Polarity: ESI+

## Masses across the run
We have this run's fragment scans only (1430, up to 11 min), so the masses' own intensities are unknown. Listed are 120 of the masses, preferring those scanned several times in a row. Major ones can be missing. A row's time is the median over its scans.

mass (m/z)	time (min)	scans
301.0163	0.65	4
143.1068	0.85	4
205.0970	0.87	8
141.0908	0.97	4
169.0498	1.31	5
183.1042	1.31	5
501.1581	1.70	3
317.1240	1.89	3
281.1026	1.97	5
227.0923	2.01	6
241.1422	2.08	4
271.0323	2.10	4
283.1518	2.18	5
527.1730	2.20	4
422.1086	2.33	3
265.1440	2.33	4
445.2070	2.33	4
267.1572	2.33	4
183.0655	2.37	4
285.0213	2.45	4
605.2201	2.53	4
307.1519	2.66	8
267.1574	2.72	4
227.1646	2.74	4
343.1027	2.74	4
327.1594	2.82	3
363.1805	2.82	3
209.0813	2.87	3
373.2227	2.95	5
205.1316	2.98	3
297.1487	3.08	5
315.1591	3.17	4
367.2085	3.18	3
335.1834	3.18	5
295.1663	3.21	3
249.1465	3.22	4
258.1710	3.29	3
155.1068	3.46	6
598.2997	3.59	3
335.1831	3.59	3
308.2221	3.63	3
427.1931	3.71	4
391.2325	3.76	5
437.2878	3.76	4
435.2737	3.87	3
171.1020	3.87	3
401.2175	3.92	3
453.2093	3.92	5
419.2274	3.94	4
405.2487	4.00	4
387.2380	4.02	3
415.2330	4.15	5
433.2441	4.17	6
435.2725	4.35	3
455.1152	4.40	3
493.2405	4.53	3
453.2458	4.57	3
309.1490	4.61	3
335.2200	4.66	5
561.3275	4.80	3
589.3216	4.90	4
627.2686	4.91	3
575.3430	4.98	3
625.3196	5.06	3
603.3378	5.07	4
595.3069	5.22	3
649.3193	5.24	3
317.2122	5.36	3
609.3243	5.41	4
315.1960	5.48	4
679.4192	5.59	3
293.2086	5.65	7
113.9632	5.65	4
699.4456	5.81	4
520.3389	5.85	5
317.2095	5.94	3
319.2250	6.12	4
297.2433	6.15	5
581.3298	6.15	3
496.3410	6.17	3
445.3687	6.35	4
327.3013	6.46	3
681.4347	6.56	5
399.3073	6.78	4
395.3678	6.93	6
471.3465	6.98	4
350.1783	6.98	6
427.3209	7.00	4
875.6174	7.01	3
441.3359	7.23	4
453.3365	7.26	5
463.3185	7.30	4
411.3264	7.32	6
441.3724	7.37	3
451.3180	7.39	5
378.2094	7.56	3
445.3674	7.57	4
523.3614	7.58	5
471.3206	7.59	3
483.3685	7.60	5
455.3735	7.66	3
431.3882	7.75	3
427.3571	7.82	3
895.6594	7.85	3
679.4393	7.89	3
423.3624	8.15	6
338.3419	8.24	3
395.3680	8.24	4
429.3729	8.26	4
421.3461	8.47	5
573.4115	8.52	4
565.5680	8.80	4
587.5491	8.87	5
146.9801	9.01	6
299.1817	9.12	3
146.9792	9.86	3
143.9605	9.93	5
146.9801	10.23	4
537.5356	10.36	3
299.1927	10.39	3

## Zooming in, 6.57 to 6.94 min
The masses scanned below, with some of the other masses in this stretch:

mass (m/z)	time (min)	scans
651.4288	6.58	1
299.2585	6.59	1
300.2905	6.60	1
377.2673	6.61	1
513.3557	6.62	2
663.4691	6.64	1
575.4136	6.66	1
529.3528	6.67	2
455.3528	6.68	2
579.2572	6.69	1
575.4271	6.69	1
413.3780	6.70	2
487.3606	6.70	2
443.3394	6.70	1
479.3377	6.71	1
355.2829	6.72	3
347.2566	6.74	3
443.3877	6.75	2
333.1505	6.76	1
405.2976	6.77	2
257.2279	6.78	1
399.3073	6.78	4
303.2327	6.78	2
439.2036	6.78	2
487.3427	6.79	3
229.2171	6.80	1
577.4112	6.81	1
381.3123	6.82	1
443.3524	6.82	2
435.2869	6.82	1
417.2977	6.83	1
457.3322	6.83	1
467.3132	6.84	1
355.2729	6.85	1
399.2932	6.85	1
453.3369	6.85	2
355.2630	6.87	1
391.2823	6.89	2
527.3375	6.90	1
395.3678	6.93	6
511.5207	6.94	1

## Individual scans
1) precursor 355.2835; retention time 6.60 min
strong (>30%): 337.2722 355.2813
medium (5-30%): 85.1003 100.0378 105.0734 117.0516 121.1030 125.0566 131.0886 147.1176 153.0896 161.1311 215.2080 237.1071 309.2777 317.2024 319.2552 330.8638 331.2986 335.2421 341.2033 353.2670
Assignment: Losses from the precursor: H2O to 337.2722, CH2O2 to 309.2777. By mass alone: 85.1003 C6H13+. No confident formula. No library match.

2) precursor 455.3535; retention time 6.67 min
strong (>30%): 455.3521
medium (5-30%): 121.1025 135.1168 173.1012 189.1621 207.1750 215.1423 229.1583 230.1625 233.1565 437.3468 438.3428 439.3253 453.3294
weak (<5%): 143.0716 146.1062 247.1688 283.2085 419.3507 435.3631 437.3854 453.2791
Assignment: Ion formula C30H47O3+; adduct and structure open. This scan alone may not settle the call.

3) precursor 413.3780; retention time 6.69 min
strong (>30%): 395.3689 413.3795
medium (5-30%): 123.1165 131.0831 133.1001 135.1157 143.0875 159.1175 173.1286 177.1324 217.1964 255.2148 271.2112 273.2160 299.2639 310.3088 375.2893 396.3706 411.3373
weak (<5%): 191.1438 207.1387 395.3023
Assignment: Ion formula C29H49O+; adduct and structure open.

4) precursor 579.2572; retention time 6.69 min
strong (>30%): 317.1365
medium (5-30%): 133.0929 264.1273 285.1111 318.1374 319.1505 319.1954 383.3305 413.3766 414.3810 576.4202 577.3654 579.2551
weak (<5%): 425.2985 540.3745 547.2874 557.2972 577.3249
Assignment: Tentative composition C31H40NaO9+. Estimated probability 0.63.
Ranked candidates for C31H40O9 [M+Na]+: Gustastatin, CCCCCC(=O)Cc1cc(OC)cc(O)c1C(=O)Oc1cc(CC(=O)CCCCC)c(C(=O)OC)c(OC)c1 0.38; CCCCCC(=O)Cc1cc(OC)cc(O)c1C(=O)Oc1ccc(CC(=O)CCCCC)c(C(=O)OC)c1OC 0.08; not listed 0.54

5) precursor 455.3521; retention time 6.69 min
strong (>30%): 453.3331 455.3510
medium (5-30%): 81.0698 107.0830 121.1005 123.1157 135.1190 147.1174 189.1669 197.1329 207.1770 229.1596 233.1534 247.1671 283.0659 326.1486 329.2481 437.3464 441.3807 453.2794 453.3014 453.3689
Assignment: Ion formula C30H47O3+; adduct and structure open.

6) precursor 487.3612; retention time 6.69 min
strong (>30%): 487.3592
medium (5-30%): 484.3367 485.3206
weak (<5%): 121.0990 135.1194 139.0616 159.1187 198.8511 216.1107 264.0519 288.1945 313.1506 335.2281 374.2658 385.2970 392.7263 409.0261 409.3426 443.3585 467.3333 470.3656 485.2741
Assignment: Tentative composition C25H52NaO7+. This scan alone may not settle the call.

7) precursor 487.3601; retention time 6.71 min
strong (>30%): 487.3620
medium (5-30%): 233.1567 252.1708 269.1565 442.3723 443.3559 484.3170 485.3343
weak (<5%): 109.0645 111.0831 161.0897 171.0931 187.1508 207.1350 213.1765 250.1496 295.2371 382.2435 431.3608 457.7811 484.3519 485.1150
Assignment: Tentative composition C25H52NaO7+. This scan alone may not settle the call.

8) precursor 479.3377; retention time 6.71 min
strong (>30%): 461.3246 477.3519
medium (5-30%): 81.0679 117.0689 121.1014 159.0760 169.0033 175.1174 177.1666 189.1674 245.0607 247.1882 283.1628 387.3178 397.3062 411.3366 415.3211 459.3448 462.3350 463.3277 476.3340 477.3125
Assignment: Tentative composition C28H47O6+.

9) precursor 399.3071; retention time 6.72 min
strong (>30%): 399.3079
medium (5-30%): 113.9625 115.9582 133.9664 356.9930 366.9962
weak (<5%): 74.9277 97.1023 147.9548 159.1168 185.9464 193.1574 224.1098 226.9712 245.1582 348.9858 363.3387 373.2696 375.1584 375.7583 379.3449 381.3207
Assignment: Tentative composition C21H44NaO5+. This ion alone may not settle the call.

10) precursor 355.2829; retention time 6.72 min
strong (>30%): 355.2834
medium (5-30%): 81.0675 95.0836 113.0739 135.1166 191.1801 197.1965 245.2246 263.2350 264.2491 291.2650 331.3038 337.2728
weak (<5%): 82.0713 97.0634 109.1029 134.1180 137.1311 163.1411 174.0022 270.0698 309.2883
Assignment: Losses from the precursor: H2O to 337.2728. Tentative composition C21H39O4+. This scan alone may not settle the call.

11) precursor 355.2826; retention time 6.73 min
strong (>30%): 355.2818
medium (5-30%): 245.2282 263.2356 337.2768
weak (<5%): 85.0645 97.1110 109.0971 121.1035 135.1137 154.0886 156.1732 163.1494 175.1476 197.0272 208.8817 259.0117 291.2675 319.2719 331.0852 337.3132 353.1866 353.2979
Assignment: Tentative composition C21H39O4+. This scan alone may not settle the call.

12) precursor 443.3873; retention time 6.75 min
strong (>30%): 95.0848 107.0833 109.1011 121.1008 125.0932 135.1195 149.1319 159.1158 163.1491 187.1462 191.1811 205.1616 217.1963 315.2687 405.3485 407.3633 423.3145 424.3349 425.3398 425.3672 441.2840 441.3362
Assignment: Ion formula C30H51O2+; adduct and structure open.

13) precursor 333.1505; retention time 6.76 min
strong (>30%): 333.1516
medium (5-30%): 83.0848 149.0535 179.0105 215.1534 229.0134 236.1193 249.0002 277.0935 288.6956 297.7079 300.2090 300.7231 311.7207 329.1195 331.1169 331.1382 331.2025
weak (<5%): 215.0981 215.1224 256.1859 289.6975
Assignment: By mass alone: 83.0848 C6H11+. No confident formula. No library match.

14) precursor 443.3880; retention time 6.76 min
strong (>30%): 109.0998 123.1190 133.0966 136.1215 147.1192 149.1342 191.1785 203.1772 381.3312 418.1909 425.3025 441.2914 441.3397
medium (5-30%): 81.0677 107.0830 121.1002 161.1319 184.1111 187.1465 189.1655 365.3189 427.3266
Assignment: Ion formula C30H51O2+; adduct and structure open. Much of the strong signal is not assigned to this ion.

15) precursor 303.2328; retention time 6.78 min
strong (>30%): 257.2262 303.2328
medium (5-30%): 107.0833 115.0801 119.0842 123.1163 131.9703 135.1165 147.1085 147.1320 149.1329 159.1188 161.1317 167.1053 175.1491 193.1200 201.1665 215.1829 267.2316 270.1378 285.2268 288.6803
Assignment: Losses from the precursor: CH2O2 to 257.2262. Ion formula C20H31O2+; adduct and structure open.

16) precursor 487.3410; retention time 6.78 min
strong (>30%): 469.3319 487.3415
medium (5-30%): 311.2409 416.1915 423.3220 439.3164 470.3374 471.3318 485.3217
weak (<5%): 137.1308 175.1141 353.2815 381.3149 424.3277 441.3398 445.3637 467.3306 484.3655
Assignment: Likely formula C30H46O5 ([M+H]+, ion C30H47O5+). This scan alone may not settle the call. Estimated probability 0.76.
Ranked candidates for C30H46O5 [M+H]+: Quillaic acid, CC1(C)CCC2(C(=O)O)C(O)CC3(C)C(=CCC4C5(C)CCC(O)C(C)(C=O)C5CCC43C)C2C1 0.09; actinidic acid, C=C1CCC2(C(=O)O)CCC3(C)C(=CCC4C5(C)CC(O)C(O)C(C)(CO)C5CCC43C)C2C1C 0.07; 2-Oxopomolic acid, CC1CCC2(C(=O)O)CCC3(C)C(=CCC4C5(C)CC(=O)C(O)C(C)(C)C5CCC43C)C2C1(C)O 0.05; not listed 0.79

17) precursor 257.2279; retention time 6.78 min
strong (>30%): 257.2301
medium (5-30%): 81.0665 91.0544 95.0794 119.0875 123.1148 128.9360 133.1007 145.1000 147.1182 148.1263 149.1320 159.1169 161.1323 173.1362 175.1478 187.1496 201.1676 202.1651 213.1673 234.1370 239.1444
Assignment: By mass alone: 161.1323 C12H17+, 159.1169 C12H15+, 149.1320 C11H17+, 91.0544 C7H7+. Possible markers: 91.0544 (benzyl or tropylium). No confident formula. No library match.

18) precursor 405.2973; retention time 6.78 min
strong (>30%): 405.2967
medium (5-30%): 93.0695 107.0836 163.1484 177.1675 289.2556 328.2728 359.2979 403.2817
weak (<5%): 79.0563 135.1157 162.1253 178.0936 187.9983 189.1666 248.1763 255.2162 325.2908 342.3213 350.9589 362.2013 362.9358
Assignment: By mass alone: 163.1484 C12H19+, 93.0695 C7H9+. No confident formula. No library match.

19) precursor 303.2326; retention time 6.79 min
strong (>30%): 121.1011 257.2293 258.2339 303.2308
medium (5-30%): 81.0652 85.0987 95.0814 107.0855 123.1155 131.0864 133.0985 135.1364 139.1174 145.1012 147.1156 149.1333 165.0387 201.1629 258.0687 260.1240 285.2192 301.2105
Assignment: Ion formula C20H31O2+; adduct and structure open.

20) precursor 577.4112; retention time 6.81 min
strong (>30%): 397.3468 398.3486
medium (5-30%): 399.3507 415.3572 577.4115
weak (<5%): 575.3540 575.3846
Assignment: Losses from the precursor: C6H12O6 to 397.3468. Tentative composition C34H57O7+. This scan alone may not settle the call. Estimated probability 0.81.
Ranked candidates for C34H56O7 [M+H]+: CC1CCC2(CC3CC4C5CCC6CC(OC7OC(CO)C(O)C(O)C7O)CCC6(C)C5CCC4(C)C3C2C)OC1 0.10; CC(C)C(C)CCC(C)C1CCC2C3CC=C4CC(OC5OC(CO)C(O)C(O)C5O)CCC4(C)C3C(=O)CC12C 0.09; not listed 0.81

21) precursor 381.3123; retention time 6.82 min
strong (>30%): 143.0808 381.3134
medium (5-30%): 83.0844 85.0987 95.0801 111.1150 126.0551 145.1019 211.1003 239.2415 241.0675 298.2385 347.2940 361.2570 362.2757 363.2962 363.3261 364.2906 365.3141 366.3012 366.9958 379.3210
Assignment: By mass alone: 143.0808 C6H11N2O2+, 126.0551 C6H8NO2+. Ranked ion formulas (unconfirmed): C22H41N2O3+, score 0.10. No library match.

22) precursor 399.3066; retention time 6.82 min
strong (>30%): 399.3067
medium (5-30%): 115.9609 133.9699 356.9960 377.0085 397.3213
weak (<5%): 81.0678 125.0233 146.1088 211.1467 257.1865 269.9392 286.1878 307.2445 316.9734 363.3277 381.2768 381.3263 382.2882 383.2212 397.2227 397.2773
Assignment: Tentative composition C21H44NaO5+. This ion alone may not settle the call.

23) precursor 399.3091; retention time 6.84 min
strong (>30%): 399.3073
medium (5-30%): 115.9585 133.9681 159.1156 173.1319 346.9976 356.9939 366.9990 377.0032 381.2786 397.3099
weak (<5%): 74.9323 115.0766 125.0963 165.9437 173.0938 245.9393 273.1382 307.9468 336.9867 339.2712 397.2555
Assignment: Tentative composition C21H44NaO5+. This ion alone may not settle the call.

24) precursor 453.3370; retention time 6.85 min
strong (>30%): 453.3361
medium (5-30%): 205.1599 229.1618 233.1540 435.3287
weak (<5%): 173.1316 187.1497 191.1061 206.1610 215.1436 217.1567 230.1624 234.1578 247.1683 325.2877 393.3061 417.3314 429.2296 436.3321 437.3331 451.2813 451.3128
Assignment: Tentative composition C30H45O3+.

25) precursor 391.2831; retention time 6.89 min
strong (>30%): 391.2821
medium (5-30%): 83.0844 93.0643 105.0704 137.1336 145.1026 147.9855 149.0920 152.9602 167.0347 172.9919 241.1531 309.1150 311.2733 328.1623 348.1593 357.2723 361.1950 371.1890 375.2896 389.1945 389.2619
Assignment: By mass alone: 149.0920 C5H13N2O3+. No confident formula. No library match.

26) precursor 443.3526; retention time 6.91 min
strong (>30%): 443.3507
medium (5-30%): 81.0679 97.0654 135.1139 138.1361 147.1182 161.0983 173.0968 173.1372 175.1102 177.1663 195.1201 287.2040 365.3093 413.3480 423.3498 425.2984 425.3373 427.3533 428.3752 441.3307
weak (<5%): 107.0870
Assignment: Tentative composition C29H47O3+.

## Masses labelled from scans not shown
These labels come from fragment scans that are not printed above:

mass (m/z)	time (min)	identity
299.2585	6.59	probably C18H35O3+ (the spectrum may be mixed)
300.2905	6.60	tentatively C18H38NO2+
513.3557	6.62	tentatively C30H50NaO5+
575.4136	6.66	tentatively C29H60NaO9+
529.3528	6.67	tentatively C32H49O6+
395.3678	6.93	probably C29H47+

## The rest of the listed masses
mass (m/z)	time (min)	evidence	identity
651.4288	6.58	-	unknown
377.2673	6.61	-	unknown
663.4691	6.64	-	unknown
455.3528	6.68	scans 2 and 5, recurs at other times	probably C30H47O3+ (perhaps background, or a peak's tail)
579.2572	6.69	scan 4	tentatively C31H40NaO9+
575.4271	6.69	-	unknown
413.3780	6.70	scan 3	probably C29H49O+
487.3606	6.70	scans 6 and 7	tentatively C25H52NaO7+
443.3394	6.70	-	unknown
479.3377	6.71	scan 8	tentatively C28H47O6+
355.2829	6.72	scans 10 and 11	tentatively C21H39O4+
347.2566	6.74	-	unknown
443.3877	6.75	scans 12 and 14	probably C30H51O2+
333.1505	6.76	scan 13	unknown
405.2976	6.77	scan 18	unknown
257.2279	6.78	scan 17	unknown
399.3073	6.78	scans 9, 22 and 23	tentatively C21H44NaO5+
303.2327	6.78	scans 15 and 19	probably C20H31O2+
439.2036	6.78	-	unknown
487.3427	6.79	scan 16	probably C30H46O5 [M+H]+
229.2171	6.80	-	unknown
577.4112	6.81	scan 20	tentatively C34H57O7+
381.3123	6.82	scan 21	unknown
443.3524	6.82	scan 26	tentatively C29H47O3+
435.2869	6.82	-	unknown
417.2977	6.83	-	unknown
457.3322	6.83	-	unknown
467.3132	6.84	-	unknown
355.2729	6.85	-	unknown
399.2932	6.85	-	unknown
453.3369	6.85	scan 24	tentatively C30H45O3+
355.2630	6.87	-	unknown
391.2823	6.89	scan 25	unknown
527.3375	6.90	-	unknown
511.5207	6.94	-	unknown